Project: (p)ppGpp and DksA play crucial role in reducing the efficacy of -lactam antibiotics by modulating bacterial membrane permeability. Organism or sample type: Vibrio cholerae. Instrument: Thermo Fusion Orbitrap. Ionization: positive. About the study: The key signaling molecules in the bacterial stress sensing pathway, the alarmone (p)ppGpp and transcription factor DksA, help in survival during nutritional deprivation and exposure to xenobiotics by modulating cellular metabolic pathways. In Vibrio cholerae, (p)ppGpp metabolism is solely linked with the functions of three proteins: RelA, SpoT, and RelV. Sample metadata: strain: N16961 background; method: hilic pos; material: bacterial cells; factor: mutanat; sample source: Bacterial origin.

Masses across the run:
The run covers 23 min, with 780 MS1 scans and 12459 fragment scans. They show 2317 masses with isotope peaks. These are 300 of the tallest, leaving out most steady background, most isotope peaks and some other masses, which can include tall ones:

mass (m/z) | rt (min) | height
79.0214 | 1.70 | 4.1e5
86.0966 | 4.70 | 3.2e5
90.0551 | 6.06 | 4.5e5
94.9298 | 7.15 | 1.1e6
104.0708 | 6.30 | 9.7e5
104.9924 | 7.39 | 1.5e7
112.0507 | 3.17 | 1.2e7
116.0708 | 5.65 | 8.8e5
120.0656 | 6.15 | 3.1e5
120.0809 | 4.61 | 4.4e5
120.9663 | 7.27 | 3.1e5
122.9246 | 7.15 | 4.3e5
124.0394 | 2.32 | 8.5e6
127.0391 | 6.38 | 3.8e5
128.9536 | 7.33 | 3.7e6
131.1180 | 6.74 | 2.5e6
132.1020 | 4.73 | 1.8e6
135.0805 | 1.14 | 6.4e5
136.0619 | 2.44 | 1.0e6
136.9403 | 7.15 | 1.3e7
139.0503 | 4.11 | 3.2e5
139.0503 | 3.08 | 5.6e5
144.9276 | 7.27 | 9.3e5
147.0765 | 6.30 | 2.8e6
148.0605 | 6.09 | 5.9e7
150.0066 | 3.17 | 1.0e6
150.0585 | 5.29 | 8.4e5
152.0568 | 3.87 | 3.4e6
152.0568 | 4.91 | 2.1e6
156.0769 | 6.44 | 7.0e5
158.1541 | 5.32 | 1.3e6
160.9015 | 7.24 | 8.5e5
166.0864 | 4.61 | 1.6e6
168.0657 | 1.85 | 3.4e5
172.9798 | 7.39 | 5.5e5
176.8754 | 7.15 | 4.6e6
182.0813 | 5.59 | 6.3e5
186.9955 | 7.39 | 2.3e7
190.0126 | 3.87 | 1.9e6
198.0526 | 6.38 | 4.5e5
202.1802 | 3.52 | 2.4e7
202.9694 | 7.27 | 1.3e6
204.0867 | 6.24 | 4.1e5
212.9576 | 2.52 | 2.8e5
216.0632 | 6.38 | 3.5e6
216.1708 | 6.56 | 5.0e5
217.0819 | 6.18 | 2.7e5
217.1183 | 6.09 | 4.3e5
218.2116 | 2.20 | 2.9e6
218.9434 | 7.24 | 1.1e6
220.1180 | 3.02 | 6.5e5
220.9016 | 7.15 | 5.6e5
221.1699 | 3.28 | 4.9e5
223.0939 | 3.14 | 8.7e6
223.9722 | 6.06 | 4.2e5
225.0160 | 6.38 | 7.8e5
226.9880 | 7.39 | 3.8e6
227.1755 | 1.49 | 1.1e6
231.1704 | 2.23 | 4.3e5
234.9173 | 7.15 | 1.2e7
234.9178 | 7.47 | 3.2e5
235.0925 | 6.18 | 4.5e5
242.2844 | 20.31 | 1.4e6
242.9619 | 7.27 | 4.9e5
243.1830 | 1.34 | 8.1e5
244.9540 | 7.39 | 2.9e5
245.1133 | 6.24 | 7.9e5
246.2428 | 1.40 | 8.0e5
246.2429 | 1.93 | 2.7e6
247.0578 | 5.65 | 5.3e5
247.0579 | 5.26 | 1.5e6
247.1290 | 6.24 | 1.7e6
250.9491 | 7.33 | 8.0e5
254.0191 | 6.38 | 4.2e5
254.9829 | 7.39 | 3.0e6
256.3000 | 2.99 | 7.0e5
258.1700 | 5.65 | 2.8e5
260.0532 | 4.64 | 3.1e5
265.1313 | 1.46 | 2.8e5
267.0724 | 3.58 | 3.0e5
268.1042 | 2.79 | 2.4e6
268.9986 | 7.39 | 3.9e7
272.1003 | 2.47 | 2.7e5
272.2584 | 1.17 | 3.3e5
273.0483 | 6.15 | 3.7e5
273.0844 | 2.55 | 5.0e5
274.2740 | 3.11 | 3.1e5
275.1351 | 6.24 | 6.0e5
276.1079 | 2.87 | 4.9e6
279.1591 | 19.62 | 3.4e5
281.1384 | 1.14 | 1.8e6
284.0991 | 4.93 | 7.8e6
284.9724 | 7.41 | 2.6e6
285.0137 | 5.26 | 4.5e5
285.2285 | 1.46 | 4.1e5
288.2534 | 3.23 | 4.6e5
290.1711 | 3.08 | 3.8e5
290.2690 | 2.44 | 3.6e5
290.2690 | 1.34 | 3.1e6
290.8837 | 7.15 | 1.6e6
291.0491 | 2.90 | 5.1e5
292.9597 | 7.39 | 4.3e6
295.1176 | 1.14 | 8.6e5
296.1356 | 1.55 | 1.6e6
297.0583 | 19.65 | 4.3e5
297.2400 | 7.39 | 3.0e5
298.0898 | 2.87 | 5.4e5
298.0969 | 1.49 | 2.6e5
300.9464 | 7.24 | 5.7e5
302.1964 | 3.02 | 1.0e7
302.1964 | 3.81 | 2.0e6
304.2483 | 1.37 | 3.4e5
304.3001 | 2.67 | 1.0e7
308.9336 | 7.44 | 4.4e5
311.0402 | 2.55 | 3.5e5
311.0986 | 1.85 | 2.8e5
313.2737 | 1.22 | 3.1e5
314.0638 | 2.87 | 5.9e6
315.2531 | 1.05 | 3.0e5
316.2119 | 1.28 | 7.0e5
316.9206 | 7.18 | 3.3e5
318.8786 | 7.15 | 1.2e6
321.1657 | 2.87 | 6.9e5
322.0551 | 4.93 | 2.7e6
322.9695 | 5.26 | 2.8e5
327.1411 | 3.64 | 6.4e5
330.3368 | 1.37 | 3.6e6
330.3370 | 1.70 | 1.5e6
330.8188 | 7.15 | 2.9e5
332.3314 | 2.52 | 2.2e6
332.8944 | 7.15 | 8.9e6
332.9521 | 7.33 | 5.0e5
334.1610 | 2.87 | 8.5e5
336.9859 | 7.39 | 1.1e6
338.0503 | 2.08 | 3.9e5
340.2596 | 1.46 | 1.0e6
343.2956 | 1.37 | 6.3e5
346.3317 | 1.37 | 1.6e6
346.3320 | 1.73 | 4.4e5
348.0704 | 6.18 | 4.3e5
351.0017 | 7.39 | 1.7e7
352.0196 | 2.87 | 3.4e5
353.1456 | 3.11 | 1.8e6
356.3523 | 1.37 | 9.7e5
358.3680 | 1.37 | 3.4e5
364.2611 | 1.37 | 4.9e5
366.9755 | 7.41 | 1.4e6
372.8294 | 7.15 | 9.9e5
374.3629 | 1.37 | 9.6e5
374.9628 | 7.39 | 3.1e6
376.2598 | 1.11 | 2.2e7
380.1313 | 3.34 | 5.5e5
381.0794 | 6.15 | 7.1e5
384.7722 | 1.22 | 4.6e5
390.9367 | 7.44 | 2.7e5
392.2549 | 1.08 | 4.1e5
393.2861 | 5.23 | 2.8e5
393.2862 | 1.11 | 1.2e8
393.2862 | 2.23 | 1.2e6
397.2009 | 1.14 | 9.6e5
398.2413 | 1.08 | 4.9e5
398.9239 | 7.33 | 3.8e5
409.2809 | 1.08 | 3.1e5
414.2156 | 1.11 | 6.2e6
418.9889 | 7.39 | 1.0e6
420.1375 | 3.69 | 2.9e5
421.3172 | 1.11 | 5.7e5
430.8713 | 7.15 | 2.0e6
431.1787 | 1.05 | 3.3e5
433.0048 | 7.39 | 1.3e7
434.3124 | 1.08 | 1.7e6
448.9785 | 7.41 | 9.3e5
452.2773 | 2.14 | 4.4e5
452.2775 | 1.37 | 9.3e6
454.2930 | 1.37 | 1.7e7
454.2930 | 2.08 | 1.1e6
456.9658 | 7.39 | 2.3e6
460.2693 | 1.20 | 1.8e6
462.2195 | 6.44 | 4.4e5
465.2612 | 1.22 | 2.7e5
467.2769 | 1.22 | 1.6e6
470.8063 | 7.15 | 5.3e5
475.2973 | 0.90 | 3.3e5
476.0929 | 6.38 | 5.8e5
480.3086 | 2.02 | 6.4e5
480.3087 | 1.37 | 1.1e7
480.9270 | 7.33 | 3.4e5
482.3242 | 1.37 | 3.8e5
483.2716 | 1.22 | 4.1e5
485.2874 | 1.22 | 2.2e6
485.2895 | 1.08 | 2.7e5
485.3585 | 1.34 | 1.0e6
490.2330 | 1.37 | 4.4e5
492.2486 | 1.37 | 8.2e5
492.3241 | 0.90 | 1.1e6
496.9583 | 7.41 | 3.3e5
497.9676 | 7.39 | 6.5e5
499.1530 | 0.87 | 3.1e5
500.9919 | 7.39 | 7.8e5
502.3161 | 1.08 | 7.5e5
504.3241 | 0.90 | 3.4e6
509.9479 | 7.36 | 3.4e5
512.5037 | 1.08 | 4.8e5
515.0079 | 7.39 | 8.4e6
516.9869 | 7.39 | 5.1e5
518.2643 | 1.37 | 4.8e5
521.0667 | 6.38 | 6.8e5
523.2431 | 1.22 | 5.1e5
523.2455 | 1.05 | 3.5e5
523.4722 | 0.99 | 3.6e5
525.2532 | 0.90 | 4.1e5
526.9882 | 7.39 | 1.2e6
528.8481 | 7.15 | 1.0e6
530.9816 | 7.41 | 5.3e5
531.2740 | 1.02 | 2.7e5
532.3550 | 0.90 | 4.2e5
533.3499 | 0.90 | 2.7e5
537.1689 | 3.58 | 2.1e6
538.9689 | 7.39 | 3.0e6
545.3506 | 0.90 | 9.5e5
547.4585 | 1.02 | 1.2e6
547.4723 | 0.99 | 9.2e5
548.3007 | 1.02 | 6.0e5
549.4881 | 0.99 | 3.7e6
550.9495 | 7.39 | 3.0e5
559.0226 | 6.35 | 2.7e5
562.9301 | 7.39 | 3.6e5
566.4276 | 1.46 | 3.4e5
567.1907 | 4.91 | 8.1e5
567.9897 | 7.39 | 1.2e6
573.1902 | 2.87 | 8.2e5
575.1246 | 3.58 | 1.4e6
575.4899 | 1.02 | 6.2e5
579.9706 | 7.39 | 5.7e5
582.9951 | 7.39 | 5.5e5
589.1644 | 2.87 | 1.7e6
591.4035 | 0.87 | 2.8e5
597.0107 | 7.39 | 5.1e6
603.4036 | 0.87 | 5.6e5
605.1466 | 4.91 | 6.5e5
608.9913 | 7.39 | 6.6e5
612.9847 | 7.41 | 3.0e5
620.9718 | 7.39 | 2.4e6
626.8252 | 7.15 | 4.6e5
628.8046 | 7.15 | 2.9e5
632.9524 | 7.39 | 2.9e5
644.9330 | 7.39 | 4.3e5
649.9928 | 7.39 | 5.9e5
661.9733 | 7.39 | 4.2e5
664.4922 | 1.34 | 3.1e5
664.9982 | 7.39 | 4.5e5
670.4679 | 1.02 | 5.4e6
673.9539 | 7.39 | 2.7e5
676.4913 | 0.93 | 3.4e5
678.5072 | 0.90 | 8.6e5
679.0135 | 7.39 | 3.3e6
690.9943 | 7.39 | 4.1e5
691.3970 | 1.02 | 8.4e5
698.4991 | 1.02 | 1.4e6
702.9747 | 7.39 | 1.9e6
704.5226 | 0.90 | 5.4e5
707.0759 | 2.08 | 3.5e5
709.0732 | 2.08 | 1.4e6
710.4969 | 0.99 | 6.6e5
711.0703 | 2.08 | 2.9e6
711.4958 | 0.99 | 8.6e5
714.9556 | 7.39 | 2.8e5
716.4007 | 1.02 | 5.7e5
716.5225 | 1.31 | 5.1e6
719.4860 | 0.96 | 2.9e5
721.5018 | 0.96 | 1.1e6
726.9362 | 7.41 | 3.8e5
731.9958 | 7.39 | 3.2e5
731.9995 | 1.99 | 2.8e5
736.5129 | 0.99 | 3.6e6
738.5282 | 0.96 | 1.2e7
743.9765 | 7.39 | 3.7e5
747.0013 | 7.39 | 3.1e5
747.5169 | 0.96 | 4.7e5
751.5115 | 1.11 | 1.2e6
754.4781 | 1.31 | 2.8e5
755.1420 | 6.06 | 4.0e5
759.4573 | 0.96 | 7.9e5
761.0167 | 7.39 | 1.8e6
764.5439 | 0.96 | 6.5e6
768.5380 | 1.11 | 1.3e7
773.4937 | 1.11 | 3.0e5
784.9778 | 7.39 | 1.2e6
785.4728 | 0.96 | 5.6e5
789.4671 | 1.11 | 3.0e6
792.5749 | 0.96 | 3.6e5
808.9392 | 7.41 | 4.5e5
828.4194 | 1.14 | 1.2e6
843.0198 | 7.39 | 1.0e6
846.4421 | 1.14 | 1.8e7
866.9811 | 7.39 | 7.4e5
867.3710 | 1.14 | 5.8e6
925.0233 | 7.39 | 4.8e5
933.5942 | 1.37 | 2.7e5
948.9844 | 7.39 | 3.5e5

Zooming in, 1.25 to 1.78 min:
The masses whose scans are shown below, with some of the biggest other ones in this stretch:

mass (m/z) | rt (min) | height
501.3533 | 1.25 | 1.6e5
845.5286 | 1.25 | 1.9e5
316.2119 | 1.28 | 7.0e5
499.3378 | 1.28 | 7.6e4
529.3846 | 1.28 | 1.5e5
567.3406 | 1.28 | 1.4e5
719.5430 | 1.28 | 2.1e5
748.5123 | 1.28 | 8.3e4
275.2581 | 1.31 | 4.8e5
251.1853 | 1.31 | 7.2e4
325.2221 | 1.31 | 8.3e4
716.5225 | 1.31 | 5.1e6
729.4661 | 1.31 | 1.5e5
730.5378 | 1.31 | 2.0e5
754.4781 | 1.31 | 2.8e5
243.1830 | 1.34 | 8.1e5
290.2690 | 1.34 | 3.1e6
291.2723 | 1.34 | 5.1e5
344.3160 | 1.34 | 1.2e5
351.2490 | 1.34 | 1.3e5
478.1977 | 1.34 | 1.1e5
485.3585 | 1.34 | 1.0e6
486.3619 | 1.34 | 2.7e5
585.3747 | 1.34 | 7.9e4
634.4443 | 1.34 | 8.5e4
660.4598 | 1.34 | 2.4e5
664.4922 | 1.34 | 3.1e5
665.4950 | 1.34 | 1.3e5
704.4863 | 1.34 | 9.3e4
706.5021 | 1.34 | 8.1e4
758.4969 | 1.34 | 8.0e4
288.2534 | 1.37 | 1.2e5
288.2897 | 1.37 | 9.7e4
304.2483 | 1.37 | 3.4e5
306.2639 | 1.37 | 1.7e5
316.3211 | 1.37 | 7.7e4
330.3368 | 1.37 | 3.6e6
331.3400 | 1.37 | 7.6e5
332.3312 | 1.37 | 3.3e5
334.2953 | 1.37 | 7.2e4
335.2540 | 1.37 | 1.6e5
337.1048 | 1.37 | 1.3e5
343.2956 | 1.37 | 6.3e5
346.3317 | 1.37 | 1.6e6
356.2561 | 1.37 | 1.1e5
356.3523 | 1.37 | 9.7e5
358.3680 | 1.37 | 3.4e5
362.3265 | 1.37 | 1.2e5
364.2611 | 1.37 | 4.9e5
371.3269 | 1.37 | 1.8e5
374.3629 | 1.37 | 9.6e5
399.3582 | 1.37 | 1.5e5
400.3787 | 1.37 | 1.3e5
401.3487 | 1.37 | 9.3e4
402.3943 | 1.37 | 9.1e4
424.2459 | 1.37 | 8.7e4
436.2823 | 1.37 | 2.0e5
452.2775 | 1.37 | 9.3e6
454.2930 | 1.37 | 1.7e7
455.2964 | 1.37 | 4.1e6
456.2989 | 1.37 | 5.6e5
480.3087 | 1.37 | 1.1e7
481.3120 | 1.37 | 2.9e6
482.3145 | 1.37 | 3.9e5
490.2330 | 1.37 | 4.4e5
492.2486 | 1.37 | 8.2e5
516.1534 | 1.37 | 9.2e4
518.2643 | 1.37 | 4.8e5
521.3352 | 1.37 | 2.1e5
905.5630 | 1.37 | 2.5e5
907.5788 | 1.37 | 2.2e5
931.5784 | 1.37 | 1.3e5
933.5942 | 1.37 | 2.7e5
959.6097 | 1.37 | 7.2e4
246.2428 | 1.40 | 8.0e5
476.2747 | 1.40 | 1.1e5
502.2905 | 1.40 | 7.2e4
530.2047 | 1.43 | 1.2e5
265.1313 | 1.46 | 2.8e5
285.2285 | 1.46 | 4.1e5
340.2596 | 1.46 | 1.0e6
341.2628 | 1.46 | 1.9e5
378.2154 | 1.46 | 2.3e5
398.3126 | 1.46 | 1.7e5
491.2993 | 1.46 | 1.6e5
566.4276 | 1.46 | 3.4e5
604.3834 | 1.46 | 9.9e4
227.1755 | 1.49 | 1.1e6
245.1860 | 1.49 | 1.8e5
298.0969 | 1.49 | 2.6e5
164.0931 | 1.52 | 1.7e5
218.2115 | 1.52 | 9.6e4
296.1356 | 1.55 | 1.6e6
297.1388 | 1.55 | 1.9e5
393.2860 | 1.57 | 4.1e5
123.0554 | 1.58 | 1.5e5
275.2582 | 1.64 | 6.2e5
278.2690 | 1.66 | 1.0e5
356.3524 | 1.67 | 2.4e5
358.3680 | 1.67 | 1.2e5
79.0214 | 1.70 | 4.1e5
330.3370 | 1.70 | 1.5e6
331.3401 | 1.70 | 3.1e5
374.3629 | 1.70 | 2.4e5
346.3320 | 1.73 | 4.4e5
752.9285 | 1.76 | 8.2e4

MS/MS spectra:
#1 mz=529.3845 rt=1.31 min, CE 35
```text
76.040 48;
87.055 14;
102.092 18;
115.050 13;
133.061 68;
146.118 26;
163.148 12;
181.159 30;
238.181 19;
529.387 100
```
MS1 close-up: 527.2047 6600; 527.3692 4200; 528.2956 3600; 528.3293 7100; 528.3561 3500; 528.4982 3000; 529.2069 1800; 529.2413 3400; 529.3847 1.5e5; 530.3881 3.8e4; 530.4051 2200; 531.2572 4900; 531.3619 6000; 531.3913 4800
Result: Ion C28H53N2O7+, likely [M+H]+ of C28H52N2O7; structure open. This scan alone may not settle the call. Confidence 0.87.
Peak assignments: 76.040 C2H6NO2+; 87.055 C3H7N2O+; 102.092 C5H12NO+; 115.050 C4H7N2O2+; 133.061 C4H9N2O3+; 146.118 C7H16NO2+; 163.148 C12H19+; 181.159 C12H21O+; 238.181 C14H24NO2+; 529.387 C28H53N2O7+ (precursor)

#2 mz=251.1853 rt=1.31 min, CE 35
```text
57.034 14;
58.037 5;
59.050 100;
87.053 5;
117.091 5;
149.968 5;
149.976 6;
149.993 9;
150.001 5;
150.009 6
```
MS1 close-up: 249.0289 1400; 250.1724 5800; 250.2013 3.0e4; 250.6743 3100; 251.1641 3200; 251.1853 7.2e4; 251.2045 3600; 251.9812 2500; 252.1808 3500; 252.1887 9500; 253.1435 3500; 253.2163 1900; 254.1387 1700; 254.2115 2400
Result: Tentatively Tetrapropylene glycol, CC(O)COC(C)COC(C)COC(C)CO (C12H26O5, [M+H]+). This scan alone may not settle the call. Confidence 0.62.
Peak assignments: 57.034 C3H5O+; 59.050 C3H7O+ (loss of C9H20O4); 117.091 C6H13O2+ (loss of C6H14O3)
Ranked candidates for C12H26O5 [M+H]+: Tetrapropylene glycol, CC(O)COC(C)COC(C)COC(C)CO (0.62); CC(O)COC(C)COCC(C)OCC(C)O (0.06); CCC(O)OC(C)COCC(C)OC(O)CC (0.03); not listed (0.29)

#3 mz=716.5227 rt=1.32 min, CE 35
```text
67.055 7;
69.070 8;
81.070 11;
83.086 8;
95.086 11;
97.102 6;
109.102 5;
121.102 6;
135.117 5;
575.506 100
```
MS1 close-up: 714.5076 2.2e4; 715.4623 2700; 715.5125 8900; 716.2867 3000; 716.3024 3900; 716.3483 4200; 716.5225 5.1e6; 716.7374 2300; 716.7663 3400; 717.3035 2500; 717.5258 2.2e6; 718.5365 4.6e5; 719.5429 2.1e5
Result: PE 34:2, C39H74NO8P, [M+H]+; phosphatidylethanolamine by its class-specific fragments.
Peak assignments: 67.055 C5H7+; 69.070 C5H9+; 81.070 C6H9+; 83.086 C6H11+; 95.086 C7H11+; 97.102 C7H13+; 109.102 C8H13+; 121.102 C9H13+; 135.117 C10H15+; 575.506 C37H67O4+ (loss of C2H8NO4P)

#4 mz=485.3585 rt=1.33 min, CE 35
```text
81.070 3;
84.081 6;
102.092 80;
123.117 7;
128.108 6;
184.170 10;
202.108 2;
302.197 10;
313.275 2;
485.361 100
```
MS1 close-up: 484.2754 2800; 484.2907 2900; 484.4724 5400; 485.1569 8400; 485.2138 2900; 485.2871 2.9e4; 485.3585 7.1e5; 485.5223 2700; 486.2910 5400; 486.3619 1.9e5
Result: Likely CC1(C)CC(OC(=O)CCC(=O)OC2CC(C)(C)N(CCO)C(C)(C)C2)CC(C)(C)N1CCO (C26H48N2O6, [M+H]+). Confidence 0.72. Likely class: Piperidines.
Peak assignments: 81.070 C6H9+; 84.081 C5H10N+ tetrahydropyridinium (piperidine type); 102.092 C5H12NO+; 123.117 C9H15+; 128.108 C7H14NO+; 184.170 C11H22NO+ (piece *C1CC(C)(C)N(CCO)C(C)(C)C1); 302.197 C15H28NO5+ (piece *OC(=O)CCC(=O)OC1CC(C)(C)N(CCO)C(C)(C)C1); 485.361 C26H49N2O6+ (precursor)
Ranked candidates for C26H48N2O6 [M+H]+: CC1(C)CC(OC(=O)CCC(=O)OC2CC(C)(C)N(CCO)C(C)(C)C2)CC(C)(C)N1CCO (0.72); CCON1C(C)(C)CC(OC(=O)CCC(=O)OC2CC(C)(C)N(OCC)C(C)(C)C2)CC1(C)C (0.04); not listed (0.24)

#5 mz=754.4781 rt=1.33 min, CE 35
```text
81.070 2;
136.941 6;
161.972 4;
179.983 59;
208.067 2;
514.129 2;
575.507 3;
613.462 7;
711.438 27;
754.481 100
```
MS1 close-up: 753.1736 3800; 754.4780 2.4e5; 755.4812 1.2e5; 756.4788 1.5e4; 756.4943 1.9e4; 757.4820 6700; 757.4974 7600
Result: Appears at about the same time as scan 3, and together they fit one molecule, C39H74NO8P, as [M+H]+ there and [M+K]+ here. The ion is then C39H74KNO8P+.
Peak assignments: 161.972 C2H6KNO3P+; 179.983 C2H8KNO4P+; 575.507 C37H67O4+ (loss of C2H7KNO4P); 613.462 C37H66KO4+ (loss of C2H8NO4P); 711.438 C37H69KO8P+ (loss of C2H5N); 754.481 C39H74KNO8P+ (precursor)

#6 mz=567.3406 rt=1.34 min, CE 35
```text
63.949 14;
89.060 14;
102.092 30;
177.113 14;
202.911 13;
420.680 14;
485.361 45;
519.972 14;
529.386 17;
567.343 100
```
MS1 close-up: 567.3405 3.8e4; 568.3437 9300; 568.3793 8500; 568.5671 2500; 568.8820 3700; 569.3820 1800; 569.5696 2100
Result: Elutes with scan 1, and the two masses fit one molecule, C28H52N2O7, as [M+H]+ there and [M+K]+ here. So this ion is probably C28H52KN2O7+.
Peak assignments: 102.092 C5H12NO+; 485.361 C26H49N2O6+ (loss of C2H3KO); 567.343 C28H52KN2O7+ (precursor)

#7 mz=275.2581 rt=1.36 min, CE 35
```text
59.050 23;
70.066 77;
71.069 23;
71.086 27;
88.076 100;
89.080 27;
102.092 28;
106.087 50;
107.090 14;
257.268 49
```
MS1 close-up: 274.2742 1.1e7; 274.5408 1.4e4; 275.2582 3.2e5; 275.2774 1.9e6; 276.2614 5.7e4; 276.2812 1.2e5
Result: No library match. Formula: undetermined. The spectrum may be mixed.

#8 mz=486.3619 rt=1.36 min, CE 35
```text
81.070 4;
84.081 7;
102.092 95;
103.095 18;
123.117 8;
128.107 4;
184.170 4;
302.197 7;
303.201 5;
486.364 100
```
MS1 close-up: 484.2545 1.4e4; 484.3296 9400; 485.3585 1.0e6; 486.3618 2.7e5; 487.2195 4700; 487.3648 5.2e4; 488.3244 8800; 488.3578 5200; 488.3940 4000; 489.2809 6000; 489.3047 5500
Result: Tentatively CC1(C)CC(OC(=O)CCC(=O)OC2CC(C)(C)N(CCO)C(C)(C)C2)CC(C)(C)N1CCO (C26H48N2O6, [M+H]+). The selected precursor is its M+1 isotope peak. Confidence 0.67.

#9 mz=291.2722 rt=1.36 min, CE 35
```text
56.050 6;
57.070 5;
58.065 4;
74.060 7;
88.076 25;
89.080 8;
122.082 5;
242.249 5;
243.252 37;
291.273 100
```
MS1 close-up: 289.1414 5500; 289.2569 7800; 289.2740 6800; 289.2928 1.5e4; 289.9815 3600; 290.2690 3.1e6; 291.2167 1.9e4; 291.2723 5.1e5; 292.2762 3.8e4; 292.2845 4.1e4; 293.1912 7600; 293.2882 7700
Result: Ion formula probably C16H36NO3+. The selected precursor is its M+1 isotope peak. Confidence 0.90.

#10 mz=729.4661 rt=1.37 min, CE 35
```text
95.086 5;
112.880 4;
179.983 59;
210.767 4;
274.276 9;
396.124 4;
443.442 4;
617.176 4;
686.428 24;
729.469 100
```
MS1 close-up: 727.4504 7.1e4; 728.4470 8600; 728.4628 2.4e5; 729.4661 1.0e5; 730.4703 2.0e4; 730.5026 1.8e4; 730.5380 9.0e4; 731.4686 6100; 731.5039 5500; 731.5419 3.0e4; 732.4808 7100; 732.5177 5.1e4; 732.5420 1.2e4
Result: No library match. Formula candidates: C34H70N2O12P+ 0.14.

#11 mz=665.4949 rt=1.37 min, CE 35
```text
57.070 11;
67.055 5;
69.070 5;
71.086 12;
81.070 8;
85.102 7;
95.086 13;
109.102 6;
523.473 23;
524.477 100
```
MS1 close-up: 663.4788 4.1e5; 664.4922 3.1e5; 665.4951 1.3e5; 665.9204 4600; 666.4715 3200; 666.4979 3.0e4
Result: Ion formula C35H71NO8P+; adduct and structure open. The selected precursor is its M+1 isotope peak.

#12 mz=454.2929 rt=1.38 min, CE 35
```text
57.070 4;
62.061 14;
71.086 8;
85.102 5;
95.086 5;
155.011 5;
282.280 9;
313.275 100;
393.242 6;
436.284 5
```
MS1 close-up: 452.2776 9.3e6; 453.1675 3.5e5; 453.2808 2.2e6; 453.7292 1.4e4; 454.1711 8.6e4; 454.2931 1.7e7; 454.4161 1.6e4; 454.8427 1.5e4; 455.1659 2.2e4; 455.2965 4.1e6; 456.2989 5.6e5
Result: lysophosphatidylethanolamine; LPE 16:0; C21H44NO7P; [M+H]+.
Peak assignments: 57.070 C4H9+; 62.061 C2H8NO+; 71.086 C5H11+; 85.102 C6H13+; 95.086 C7H11+; 155.011 C3H8O5P+; 282.280 C18H36NO+ (loss of C3H9O6P); 313.275 C19H37O3+ (loss of C2H8NO4P); 393.242 C19H38O6P+ (loss of C2H7NO); 436.284 C21H43NO6P+ (loss of H2O)

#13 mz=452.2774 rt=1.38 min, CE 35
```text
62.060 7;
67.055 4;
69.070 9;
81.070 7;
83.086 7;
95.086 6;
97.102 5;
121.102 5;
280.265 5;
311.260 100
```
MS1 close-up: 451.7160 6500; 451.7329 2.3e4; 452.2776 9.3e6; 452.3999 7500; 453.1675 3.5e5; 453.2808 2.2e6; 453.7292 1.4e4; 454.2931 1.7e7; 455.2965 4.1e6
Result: Lipid: LPE 16:1 (C21H42NO7P, [M+H]+).
Peak assignments: 62.060 C2H8NO+; 67.055 C5H7+; 69.070 C5H9+; 81.070 C6H9+; 83.086 C6H11+; 95.086 C7H11+; 97.102 C7H13+; 121.102 C9H13+; 280.265 C18H34NO+ (loss of C3H9O6P); 311.260 C19H35O3+ (loss of C2H8NO4P)

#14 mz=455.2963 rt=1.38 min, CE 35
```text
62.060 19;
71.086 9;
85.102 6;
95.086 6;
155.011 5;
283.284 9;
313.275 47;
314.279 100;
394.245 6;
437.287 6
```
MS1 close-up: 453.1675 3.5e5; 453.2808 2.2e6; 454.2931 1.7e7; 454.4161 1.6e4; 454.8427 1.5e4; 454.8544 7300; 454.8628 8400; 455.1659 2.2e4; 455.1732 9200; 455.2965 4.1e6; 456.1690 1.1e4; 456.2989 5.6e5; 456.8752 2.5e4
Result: Ion formula C21H45NO7P+; adduct and structure open. The selected precursor is its M+1 isotope peak.

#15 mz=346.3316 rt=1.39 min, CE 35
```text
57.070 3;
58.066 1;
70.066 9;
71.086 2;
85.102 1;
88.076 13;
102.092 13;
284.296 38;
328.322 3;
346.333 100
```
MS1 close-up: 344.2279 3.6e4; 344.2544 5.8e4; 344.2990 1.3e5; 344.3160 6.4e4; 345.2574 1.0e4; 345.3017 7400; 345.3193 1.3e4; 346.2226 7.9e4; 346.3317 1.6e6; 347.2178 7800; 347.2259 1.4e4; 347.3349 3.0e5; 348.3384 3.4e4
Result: Tentatively 2-[2-(2-hydroxyethoxy)ethyl-tetradecylamino]ethanol, CCCCCCCCCCCCCCN(CCO)CCOCCO or a related isomer (C20H43NO3, [M+H]+). Confidence 0.54.
Peak assignments: 57.070 C4H9+; 70.066 C4H8N+; 71.086 C5H11+; 88.076 C4H10NO+; 102.092 C5H12NO+; 284.296 C18H38NO+ (loss of C2H6O2); 328.322 C20H42NO2+ (loss of H2O); 346.333 C20H44NO3+ (precursor)

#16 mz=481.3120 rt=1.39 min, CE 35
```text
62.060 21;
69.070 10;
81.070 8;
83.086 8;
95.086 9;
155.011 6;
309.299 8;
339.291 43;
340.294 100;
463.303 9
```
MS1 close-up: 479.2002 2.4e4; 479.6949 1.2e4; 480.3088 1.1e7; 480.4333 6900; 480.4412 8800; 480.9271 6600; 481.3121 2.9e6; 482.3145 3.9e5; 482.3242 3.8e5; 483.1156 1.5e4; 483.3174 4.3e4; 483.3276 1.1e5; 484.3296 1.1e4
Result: Ion formula C23H47NO7P+; adduct and structure open. The selected precursor is its M+1 isotope peak.

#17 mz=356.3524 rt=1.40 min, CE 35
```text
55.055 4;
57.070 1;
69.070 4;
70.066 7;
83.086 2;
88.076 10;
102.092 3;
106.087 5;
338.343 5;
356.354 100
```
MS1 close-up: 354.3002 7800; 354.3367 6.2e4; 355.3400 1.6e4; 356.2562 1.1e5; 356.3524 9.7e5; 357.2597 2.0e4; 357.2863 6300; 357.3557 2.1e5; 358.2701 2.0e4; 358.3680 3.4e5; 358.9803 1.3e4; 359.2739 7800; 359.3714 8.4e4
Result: [M+H]+ of C22H45NO2; probably n-oleyldiethanolamine, CCCCCCCCC=CCCCCCCCCN(CCO)CCO or a near isomer. Confidence 0.72.
Peak assignments: 55.055 C4H7+; 57.070 C4H9+; 69.070 C5H9+; 70.066 C4H8N+; 83.086 C6H11+; 88.076 C4H10NO+; 102.092 C5H12NO+; 106.087 C4H12NO2+; 338.343 C22H44NO+ (loss of H2O); 356.354 C22H46NO2+ (precursor)

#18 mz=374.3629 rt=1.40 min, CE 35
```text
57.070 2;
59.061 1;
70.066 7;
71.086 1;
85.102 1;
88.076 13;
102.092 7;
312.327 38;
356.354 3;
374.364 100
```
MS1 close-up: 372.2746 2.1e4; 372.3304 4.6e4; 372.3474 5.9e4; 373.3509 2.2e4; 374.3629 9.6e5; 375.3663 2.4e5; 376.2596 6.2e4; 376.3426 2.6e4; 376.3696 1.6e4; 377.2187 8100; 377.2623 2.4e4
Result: Tentatively 2-[hexadecyl-[2-(2-hydroxyethoxy)ethyl]amino]ethanol, CCCCCCCCCCCCCCCCN(CCO)CCOCCO or a related isomer (C22H47NO3, [M+H]+). Confidence 0.61.
Peak assignments: 57.070 C4H9+; 70.066 C4H8N+; 88.076 C4H10NO+; 102.092 C5H12NO+; 312.327 C20H42NO+ (loss of C2H6O2); 356.354 C22H46NO2+ (loss of H2O); 374.364 C22H48NO3+ (precursor)

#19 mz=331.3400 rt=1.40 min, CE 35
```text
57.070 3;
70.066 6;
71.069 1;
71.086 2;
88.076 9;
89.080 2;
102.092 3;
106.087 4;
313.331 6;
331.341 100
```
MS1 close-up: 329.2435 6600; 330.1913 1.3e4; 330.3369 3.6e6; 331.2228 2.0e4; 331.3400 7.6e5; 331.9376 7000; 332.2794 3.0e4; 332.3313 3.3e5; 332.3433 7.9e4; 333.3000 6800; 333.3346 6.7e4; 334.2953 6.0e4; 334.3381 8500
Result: Ion formula C20H44NO2+; adduct and structure open. The selected precursor is its M+1 isotope peak. Confidence 0.92.

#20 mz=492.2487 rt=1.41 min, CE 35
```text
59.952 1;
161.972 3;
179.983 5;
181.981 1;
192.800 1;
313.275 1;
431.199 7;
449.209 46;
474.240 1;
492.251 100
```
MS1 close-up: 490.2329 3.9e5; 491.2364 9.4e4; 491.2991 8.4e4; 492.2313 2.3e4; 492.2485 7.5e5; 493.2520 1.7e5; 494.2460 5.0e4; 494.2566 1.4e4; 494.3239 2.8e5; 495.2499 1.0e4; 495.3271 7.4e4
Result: Comes out with scan 12, and together they fit one molecule, C21H44NO7P, as [M+H]+ there and [M+K]+ here. Tentatively the lipid LPE 16:0 (C21H44NO7P, [M+K]+). This ion alone may not settle the call. Confidence 0.66.
Peak assignments: 161.972 C2H6KNO3P+; 179.983 C2H8KNO4P+; 431.199 C19H37KO6P+ (loss of C2H7NO); 449.209 C19H39KO7P+ (loss of C2H5N); 492.251 C21H44KNO7P+ (precursor)

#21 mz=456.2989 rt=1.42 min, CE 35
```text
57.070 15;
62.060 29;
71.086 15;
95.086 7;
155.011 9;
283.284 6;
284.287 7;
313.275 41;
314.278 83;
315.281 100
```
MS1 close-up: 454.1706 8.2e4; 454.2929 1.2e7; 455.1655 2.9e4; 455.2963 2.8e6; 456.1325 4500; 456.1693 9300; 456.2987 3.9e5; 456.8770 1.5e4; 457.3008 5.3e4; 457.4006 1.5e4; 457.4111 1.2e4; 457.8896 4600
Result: Tentatively the lipid LPE 16:0 (C21H44NO7P, [M+H]+). The selected precursor is its M+2 isotope peak. Confidence 0.52.

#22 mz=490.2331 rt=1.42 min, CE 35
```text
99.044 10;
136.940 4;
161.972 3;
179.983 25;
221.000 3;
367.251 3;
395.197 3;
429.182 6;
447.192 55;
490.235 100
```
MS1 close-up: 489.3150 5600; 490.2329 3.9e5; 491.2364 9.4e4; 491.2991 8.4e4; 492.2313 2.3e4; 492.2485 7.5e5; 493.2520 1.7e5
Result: Comes out with scan 13, and the two masses fit one molecule, C21H42NO7P, as [M+H]+ there and [M+K]+ here. Tentatively the lipid LPE 16:1 (C21H42NO7P, [M+K]+). This ion alone may not settle the call. Confidence 0.53.
Peak assignments: 99.044 C5H7O2+; 161.972 C2H6KNO3P+; 179.983 C2H8KNO4P+; 395.197 C16H37KO6P+ (loss of C5H5NO); 429.182 C19H35KO6P+ (loss of C2H7NO); 447.192 C19H37KO7P+ (loss of C2H5N); 490.235 C21H42KNO7P+ (precursor)

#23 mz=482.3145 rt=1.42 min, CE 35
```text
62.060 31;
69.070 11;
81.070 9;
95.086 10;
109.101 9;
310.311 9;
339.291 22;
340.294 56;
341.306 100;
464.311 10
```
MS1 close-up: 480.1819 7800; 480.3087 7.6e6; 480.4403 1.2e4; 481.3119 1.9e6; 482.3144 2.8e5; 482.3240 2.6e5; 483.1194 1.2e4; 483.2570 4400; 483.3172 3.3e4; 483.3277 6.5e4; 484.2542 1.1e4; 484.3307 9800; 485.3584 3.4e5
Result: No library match. Formula: undetermined.

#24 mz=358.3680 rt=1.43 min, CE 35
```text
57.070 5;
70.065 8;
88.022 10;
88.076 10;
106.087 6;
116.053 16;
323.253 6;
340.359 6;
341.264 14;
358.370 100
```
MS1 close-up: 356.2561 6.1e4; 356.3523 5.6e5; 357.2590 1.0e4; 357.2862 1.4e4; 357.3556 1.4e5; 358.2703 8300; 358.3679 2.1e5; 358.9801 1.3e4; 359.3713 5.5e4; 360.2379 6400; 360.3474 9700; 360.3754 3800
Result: Ion formula probably C22H48NO2+.

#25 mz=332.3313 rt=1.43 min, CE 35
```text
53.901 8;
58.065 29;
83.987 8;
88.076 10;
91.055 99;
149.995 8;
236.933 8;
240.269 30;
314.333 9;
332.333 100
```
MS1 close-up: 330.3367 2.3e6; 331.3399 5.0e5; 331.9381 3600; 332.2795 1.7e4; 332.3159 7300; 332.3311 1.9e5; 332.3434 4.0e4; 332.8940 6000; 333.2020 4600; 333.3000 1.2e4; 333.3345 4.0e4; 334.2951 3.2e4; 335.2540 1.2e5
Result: [M]+ of C23H42N: Benzyl-dimethyl-tetradecylammonium, CCCCCCCCCCCCCC[N+](C)(C)Cc1ccccc1, or an isomer much like it. This scan alone may not settle the call. Confidence 0.91.
Peak assignments: 58.065 C3H8N+; 91.055 C7H7+; 240.269 C16H34N+ (loss of C7H8); 332.333 C23H42N+ (precursor)

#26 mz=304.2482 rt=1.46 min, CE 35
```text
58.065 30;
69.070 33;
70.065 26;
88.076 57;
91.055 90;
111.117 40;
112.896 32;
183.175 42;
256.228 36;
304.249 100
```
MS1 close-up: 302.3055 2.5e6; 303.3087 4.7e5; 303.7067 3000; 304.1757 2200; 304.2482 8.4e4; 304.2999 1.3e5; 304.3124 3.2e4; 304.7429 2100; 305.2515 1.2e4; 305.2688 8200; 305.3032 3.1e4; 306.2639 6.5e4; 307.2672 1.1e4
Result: Ion formula probably C16H34NO4+. The call may need more than this one scan. Confidence 0.84. The spectrum may be mixed.
Peak assignments: 69.070 C5H9+; 91.055 C7H7+; 111.117 C8H15+ (loss of C8H19NO4); 183.175 C12H23O+ (loss of C4H11NO3); 256.228 C15H30NO2+ (loss of CH4O2); 304.249 C16H34NO4+ (precursor)

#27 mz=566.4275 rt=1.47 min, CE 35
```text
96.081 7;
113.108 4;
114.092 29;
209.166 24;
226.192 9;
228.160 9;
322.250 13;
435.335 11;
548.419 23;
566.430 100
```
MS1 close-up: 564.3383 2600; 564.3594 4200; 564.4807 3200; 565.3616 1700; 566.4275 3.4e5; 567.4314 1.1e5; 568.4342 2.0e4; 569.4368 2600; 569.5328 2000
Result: Tentatively O=C1CCCCCNC(=O)CCCCCNC(=O)CCCCCNC(=O)CCCCCNC(=O)CCCCCN1 (C30H55N5O5, [M+H]+). Confidence 0.58.
Peak assignments: 96.081 C6H10N+; 113.108 C6H13N2+; 114.092 C6H12NO+; 209.166 C12H21N2O+; 226.192 C12H24N3O+; 228.160 C12H22NO3+; 322.250 C18H32N3O2+; 435.335 C24H43N4O3+ (loss of C6H13NO2); 548.419 C30H54N5O4+ (loss of H2O); 566.430 C30H56N5O5+ (precursor)
Ranked candidates for C30H55N5O5 [M+H]+: O=C1CCCCCNC(=O)CCCCCNC(=O)CCCCCNC(=O)CCCCCNC(=O)CCCCCN1 (0.58); not listed (0.42)

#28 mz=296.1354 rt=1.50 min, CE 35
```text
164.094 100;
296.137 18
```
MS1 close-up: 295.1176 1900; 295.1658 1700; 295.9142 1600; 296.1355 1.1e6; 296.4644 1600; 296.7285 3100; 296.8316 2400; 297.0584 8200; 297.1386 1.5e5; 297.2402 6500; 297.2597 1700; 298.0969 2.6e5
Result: Ion C12H18N5O4+, likely [M+H]+ of C12H17N5O4; structure open. This scan alone may not settle the call. Confidence 0.71.
Peak assignments: 164.094 C7H10N5+ (loss of C5H8O4); 296.137 C12H18N5O4+ (precursor)
Ranked candidates for C12H17N5O4 [M+H]+: N6,N6-Dimethyladenosine, CN(C)c1ncnc2c1ncn2C1OC(CO)C(O)C1O (0.35); n6-ethyladenosine, CCNc1ncnc2c1ncn2C1OC(CO)C(O)C1O (0.04); not listed (0.61)

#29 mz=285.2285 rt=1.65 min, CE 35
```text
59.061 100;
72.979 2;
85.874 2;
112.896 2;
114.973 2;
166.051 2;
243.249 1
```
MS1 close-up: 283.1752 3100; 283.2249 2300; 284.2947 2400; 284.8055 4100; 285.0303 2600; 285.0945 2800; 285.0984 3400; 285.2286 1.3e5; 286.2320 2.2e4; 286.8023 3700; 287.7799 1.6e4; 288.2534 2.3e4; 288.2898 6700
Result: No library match. Formula candidates: C14H29N4O2+ 0.49.

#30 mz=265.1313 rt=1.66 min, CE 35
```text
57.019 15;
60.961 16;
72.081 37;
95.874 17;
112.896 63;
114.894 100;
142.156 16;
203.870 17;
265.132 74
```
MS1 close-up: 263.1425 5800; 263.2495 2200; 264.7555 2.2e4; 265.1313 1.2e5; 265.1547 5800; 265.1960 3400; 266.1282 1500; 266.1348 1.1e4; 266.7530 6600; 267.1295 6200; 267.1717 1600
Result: Ion formula C12H22KN2O2+; adduct and structure open. This ion alone may not settle the call. Some main peaks are unassigned, so the spectrum may be mixed.

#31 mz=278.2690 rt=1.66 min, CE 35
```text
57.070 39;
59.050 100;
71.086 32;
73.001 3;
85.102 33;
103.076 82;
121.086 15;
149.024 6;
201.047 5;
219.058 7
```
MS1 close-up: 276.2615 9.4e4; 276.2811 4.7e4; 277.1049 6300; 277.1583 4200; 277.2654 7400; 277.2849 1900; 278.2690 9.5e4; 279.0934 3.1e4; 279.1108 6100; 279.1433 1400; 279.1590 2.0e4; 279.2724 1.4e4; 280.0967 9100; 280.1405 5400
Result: Tentatively 1-[2-(2-methoxyethoxy)ethoxy]decane, CCCCCCCCCCOCCOCCOC or a related isomer (C15H32O3, [M+NH4]+). Confidence 0.52.
Peak assignments: 57.070 C4H9+; 59.050 C3H7O+; 71.086 C5H11+; 85.102 C6H13+; 103.076 C5H11O2+; 121.086 C5H13O3+ (loss of C10H23N)

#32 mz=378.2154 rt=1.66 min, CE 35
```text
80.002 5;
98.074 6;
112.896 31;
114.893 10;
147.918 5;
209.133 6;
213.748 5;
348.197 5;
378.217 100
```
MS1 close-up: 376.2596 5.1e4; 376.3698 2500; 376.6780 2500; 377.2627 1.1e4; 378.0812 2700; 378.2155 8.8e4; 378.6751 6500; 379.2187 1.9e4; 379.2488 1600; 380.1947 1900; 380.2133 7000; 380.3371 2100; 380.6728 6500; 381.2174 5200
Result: Ion formula C18H33KN3O3+; adduct and structure open. This ion alone may not settle the call.

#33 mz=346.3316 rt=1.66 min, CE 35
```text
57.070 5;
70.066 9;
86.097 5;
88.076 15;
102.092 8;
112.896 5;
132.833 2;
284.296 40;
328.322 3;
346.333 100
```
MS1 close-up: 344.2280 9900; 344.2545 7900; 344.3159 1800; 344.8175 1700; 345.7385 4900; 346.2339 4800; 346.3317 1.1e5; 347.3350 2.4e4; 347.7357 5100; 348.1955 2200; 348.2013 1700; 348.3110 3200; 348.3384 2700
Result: Tentatively 2-[2-(2-hydroxyethoxy)ethyl-tetradecylamino]ethanol, CCCCCCCCCCCCCCN(CCO)CCOCCO or a related isomer (C20H43NO3, [M+H]+). Confidence 0.52.
Peak assignments: 57.070 C4H9+; 70.066 C4H8N+; 86.097 C5H12N+; 88.076 C4H10NO+; 102.092 C5H12NO+; 284.296 C18H38NO+ (loss of C2H6O2); 328.322 C20H42NO2+ (loss of H2O); 346.333 C20H44NO3+ (precursor)

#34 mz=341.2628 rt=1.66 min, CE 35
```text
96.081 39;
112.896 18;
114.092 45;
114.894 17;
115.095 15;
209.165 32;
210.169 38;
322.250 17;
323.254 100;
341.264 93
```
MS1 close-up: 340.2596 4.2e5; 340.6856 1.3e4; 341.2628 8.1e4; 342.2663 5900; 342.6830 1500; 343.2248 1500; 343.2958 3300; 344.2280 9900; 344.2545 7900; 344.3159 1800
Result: Ion formula C18H34N3O3+; adduct and structure open. The selected precursor is its M+1 isotope peak.

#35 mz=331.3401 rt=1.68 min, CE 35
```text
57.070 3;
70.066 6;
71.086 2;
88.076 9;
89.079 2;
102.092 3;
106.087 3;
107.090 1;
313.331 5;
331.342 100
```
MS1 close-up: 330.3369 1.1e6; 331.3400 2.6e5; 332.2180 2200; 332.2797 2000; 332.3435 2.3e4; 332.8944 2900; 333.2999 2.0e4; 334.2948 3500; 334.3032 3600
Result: Ion formula C20H44NO2+; adduct and structure open. The selected precursor is its M+1 isotope peak. Confidence 0.96.

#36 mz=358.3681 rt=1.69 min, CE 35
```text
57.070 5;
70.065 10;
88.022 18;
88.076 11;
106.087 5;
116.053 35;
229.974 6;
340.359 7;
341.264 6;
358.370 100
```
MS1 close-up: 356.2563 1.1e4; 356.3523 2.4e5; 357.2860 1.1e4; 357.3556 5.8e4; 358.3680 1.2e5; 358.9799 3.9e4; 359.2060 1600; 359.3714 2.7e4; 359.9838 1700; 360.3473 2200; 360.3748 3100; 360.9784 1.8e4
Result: Ion formula C22H48NO2+; adduct and structure open.

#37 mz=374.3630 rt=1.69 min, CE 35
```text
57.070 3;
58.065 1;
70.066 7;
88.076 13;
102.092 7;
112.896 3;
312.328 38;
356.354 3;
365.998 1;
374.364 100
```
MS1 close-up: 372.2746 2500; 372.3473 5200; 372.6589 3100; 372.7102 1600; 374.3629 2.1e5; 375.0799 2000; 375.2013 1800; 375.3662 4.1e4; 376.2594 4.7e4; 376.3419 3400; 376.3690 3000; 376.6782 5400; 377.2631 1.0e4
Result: Tentatively 2-[hexadecyl-[2-(2-hydroxyethoxy)ethyl]amino]ethanol, CCCCCCCCCCCCCCCCN(CCO)CCOCCO or a related isomer (C22H47NO3, [M+H]+). Confidence 0.60.
Peak assignments: 57.070 C4H9+; 70.066 C4H8N+; 88.076 C4H10NO+; 102.092 C5H12NO+; 312.328 C20H42NO+ (loss of C2H6O2); 356.354 C22H46NO2+ (loss of H2O); 374.364 C22H48NO3+ (precursor)

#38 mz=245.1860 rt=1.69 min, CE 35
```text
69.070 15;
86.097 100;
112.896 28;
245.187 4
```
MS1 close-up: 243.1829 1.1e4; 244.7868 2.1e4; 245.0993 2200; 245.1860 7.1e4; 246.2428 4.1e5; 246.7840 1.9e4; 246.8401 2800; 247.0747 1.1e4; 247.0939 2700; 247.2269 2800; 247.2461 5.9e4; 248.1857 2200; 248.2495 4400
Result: Ion formula probably C12H25N2O3+. Confidence 0.83. Likely class: Carboxylic acids and derivatives.
Peak assignments: 69.070 C5H9+ (loss of C7H16N2O3); 86.097 C5H12N+ (loss of C7H13NO3); 245.187 C12H25N2O3+ (precursor)
Ranked candidates for C12H24N2O3 [M+H]+: H-Ile-Leu-OH, CCC(C)C(N)C(=O)NC(CC(C)C)C(=O)O (0.08); Leucylleucine, CC(C)CC(N)C(=O)NC(CC(C)C)C(=O)O (0.07); H-Leu-Ile-OH, CCC(C)C(NC(=O)C(N)CC(C)C)C(=O)O (0.07); CCOC(=O)C(C)(C)NC(=O)C(N)C(C)CC (in silico) (0.04); not listed (0.74)

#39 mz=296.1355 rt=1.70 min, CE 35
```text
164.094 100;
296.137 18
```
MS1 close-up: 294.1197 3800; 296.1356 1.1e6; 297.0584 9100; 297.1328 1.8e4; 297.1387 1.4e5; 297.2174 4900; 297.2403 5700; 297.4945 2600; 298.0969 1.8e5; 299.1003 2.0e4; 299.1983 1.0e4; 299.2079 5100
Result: Ion C12H18N5O4+, likely [M+H]+ of C12H17N5O4; structure open. This scan alone may not settle the call. Confidence 0.71.
Peak assignments: 164.094 C7H10N5+ (loss of C5H8O4); 296.137 C12H18N5O4+ (precursor)
Ranked candidates for C12H17N5O4 [M+H]+: N6,N6-Dimethyladenosine, CN(C)c1ncnc2c1ncn2C1OC(CO)C(O)C1O (0.35); n6-ethyladenosine, CCNc1ncnc2c1ncn2C1OC(CO)C(O)C1O (0.04); not listed (0.61)

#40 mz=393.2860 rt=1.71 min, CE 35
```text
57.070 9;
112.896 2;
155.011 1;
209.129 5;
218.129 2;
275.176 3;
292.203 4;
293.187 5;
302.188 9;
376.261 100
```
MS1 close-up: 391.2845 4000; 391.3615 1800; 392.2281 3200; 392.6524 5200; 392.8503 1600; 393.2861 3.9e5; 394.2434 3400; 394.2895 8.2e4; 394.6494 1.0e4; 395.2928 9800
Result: Tentatively CC(C)(C)C(=O)Nc1cc(NC(=O)C(C)(C)C)cc(NC(=O)C(C)(C)C)c1 or a related isomer (C21H33N3O3, [M+NH4]+). Confidence 0.51.
Peak assignments: 57.070 C4H9+; 209.129 C11H17N2O2+ (loss of C10H20N2O); 293.187 C16H25N2O3+ (loss of C5H12N2); 376.261 C21H34N3O3+ (loss of NH3)
Ranked candidates for C21H33N3O3 [M+NH4]+: CC(C)(C)C(=O)Nc1cc(NC(=O)C(C)(C)C)cc(NC(=O)C(C)(C)C)c1 (0.36); not listed (0.64)

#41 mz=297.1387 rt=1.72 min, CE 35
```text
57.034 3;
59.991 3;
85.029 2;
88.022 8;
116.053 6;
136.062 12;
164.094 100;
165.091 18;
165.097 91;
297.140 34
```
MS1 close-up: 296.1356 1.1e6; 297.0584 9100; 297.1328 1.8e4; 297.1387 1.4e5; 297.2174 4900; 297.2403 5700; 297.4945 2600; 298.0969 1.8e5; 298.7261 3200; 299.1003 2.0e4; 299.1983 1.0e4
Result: Ion formula probably C12H18N5O4+. The selected precursor is its M+1 isotope peak. Confidence 0.83.

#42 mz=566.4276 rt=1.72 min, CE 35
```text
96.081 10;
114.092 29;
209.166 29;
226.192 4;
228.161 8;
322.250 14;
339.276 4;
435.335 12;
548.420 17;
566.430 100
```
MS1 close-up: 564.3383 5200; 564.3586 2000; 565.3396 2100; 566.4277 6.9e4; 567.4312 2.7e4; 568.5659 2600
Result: Tentatively O=C1CCCCCNC(=O)CCCCCNC(=O)CCCCCNC(=O)CCCCCNC(=O)CCCCCN1 (C30H55N5O5, [M+H]+). Confidence 0.55.
Peak assignments: 96.081 C6H10N+; 114.092 C6H12NO+; 209.166 C12H21N2O+; 226.192 C12H24N3O+; 228.161 C12H22NO3+; 322.250 C18H32N3O2+; 339.276 C18H35N4O2+; 435.335 C24H43N4O3+ (loss of C6H13NO2); 548.420 C30H54N5O4+ (loss of H2O); 566.430 C30H56N5O5+ (precursor)
Ranked candidates for C30H55N5O5 [M+H]+: O=C1CCCCCNC(=O)CCCCCNC(=O)CCCCCNC(=O)CCCCCNC(=O)CCCCCN1 (0.55); not listed (0.45)

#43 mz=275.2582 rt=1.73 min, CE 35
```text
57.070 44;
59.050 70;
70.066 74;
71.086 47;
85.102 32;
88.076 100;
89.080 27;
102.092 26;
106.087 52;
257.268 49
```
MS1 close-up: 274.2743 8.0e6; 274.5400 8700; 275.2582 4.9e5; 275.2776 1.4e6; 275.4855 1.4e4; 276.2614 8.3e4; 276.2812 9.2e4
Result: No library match. Formula: undetermined. The spectrum may be mixed.

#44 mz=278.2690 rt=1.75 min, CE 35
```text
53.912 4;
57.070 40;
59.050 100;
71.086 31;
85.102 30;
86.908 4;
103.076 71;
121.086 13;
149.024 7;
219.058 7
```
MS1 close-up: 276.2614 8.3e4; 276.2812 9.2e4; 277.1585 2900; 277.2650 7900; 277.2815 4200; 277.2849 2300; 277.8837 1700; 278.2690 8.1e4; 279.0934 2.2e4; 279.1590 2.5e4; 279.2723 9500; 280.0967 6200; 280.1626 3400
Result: Tentatively 1-[2-(2-methoxyethoxy)ethoxy]decane, CCCCCCCCCCOCCOCCOC or a related isomer (C15H32O3, [M+NH4]+). Confidence 0.52. Likely class: Organooxygen compounds.
Peak assignments: 57.070 C4H9+; 59.050 C3H7O+; 71.086 C5H11+; 85.102 C6H13+; 103.076 C5H11O2+; 121.086 C5H13O3+ (loss of C10H23N)

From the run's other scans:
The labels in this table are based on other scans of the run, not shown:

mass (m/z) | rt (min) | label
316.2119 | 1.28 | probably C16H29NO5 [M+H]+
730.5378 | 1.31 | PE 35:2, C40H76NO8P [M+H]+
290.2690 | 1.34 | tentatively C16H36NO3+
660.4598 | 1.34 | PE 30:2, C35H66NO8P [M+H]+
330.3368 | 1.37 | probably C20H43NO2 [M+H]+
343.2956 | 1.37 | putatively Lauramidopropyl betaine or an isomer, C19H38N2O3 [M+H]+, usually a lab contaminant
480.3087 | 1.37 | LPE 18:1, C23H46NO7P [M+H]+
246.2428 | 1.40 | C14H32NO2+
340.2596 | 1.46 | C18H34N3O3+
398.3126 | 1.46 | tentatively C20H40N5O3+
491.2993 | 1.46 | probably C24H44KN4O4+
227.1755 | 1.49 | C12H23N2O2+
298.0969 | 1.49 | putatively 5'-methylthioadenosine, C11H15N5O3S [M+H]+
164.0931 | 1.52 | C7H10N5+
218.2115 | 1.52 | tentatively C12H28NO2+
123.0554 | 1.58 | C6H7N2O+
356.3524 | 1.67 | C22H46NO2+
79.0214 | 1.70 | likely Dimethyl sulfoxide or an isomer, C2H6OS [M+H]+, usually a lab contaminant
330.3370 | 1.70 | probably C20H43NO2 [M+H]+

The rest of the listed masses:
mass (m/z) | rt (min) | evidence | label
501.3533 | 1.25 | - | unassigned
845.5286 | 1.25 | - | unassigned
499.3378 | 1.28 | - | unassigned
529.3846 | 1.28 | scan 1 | probably C28H52N2O7 [M+H]+
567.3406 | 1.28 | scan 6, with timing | probably [M+K]+ of the molecule that gives 529.3846 (C28H52N2O7)
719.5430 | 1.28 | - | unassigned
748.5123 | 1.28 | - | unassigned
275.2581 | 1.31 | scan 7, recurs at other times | unassigned (perhaps background, or a peak's tail)
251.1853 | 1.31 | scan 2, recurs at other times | tentatively Tetrapropylene glycol, C12H26O5 [M+H]+, usually a lab contaminant (perhaps background, or a peak's tail)
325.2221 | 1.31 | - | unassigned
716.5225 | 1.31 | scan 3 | PE 34:2, C39H74NO8P [M+H]+
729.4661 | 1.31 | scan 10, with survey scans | probably an isotope peak of 728.4628
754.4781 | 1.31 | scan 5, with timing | probably [M+K]+ of the molecule that gives 716.5225 (PE 34:2)
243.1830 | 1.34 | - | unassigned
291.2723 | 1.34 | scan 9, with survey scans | probably an isotope peak of 290.2690
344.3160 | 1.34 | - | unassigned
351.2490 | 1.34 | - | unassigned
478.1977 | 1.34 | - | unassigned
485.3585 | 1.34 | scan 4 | likely CC1(C)CC(OC(=O)CCC(=O)OC2CC(C)(C)N(CCO)C(C)(C)C2)CC(C)(C)N1CCO, C26H48N2O6 [M+H]+, usually a lab contaminant
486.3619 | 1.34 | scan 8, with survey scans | probably an isotope peak of 485.3585
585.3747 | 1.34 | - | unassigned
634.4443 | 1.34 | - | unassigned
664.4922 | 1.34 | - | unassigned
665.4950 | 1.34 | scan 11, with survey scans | probably an isotope peak of 664.4922
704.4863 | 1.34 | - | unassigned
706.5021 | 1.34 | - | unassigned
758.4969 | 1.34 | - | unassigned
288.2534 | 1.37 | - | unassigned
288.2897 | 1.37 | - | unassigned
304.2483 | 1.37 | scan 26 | tentatively C16H34NO4+ (the spectrum may be mixed)
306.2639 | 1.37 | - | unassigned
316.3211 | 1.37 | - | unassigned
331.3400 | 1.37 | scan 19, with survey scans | probably an isotope peak of 330.3368
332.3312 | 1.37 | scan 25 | likely Benzyl-dimethyl-tetradecylammonium or an isomer, C23H42N [M]+, usually a lab contaminant
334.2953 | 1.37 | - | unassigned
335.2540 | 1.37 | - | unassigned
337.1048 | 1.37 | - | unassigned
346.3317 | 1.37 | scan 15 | tentatively 2-[2-(2-hydroxyethoxy)ethyl-tetradecylamino]ethanol or an isomer, C20H43NO3 [M+H]+, usually a lab contaminant
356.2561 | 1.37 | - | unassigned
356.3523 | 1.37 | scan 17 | likely n-oleyldiethanolamine or an isomer, C22H45NO2 [M+H]+, usually a lab contaminant
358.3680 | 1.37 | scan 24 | tentatively C22H48NO2+
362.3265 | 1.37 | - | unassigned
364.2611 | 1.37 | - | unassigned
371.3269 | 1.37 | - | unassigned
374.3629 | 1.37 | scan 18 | tentatively 2-[hexadecyl-[2-(2-hydroxyethoxy)ethyl]amino]ethanol or an isomer, C22H47NO3 [M+H]+, usually a lab contaminant
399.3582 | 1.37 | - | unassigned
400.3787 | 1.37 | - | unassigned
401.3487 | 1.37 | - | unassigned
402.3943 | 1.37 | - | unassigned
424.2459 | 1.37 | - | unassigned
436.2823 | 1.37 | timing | probably [M+H-H2O]+ of the molecule that gives 454.2930 (LPE 16:0)
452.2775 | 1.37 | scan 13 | LPE 16:1, C21H42NO7P [M+H]+
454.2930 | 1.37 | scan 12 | LPE 16:0, C21H44NO7P [M+H]+
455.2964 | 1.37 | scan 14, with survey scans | probably an isotope peak of 454.2930
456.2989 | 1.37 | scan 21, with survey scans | probably an isotope peak of 454.2930
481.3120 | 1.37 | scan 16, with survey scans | probably an isotope peak of 480.3087
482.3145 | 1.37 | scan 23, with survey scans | probably an isotope peak of 480.3087
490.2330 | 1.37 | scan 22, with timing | probably [M+K]+ of the molecule that gives 452.2775 (LPE 16:1)
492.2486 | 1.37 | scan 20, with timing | probably [M+K]+ of the molecule that gives 454.2930 (LPE 16:0)
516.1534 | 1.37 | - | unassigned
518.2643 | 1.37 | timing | probably [M+K]+ of the molecule that gives 480.3087 (LPE 18:1)
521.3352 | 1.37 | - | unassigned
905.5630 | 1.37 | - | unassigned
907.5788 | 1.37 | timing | probably [2M+H]+ of the molecule that gives 454.2930 (LPE 16:0)
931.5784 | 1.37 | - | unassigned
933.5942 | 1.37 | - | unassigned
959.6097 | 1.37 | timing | probably [2M+H]+ of the molecule that gives 480.3087 (LPE 18:1)
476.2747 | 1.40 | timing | probably [M+Na]+ of the molecule that gives 454.2930 (LPE 16:0)
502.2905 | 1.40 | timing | probably [M+Na]+ of the molecule that gives 480.3087 (LPE 18:1)
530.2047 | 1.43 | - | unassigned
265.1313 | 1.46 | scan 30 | probably C12H22KN2O2+ (the spectrum may be mixed)
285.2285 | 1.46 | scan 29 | unassigned
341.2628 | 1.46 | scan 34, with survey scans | probably an isotope peak of 340.2596
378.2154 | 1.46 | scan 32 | probably C18H33KN3O3+
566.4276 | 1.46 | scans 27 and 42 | tentatively O=C1CCCCCNC(=O)CCCCCNC(=O)CCCCCNC(=O)CCCCCNC(=O)CCCCCN1, C30H55N5O5 [M+H]+, usually a lab contaminant
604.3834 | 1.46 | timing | probably [M+K]+ of the molecule that gives 566.4276 (C30H55N5O5), usually a lab contaminant
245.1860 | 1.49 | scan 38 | tentatively C12H25N2O3+
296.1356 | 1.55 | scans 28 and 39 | probably C12H17N5O4 [M+H]+
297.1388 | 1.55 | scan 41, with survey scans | probably an isotope peak of 296.1356
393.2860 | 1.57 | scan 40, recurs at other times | tentatively CC(C)(C)C(=O)Nc1cc(NC(=O)C(C)(C)C)cc(NC(=O)C(C)(C)C)c1 or an isomer, C21H33N3O3 [M+NH4]+, usually a lab contaminant (perhaps background, or a peak's tail)
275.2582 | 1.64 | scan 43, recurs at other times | unassigned (perhaps background, or a peak's tail)
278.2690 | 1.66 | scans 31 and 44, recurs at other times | tentatively 1-[2-(2-methoxyethoxy)ethoxy]decane or an isomer, C15H32O3 [M+NH4]+, usually a lab contaminant (perhaps background, or a peak's tail)
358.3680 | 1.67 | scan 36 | probably C22H48NO2+
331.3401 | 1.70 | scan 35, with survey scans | probably an isotope peak of 330.3370
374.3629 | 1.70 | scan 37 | tentatively 2-[hexadecyl-[2-(2-hydroxyethoxy)ethyl]amino]ethanol or an isomer, C22H47NO3 [M+H]+, usually a lab contaminant
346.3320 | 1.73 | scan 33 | tentatively 2-[2-(2-hydroxyethoxy)ethyl-tetradecylamino]ethanol or an isomer, C20H43NO3 [M+H]+, usually a lab contaminant
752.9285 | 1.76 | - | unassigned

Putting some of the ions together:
- At 1.28 min, 2 masses probably come from one molecule, C28H52N2O7: 529.3846 [M+H]+ and 567.3406 [M+K]+.
- At 1.31 min, 2 masses probably come from one molecule, PE 34:2 (C39H74NO8P): 716.5225 [M+H]+ and 754.4781 [M+K]+.
- At 1.37 min, 5 masses probably come from one molecule, LPE 16:0 (C21H44NO7P): 454.2930 [M+H]+, 476.2747 [M+Na]+, 492.2486 [M+K]+, 436.2823 [M+H-H2O]+ and 907.5788 [2M+H]+.
- At 1.37 min, 2 masses probably come from one molecule, LPE 16:1 (C21H42NO7P): 452.2775 [M+H]+ and 490.2330 [M+K]+.
- At 1.37 min, 4 masses probably come from one molecule, LPE 18:1 (C23H46NO7P): 480.3087 [M+H]+, 502.2905 [M+Na]+, 518.2643 [M+K]+ and 959.6097 [2M+H]+.
- At 1.46 min, 2 masses probably come from one molecule, tentatively O=C1CCCCCNC(=O)CCCCCNC(=O)CCCCCNC(=O)CCCCCNC(=O)CCCCCN1 (C30H55N5O5), usually a lab contaminant: 566.4276 [M+H]+ and 604.3834 [M+K]+.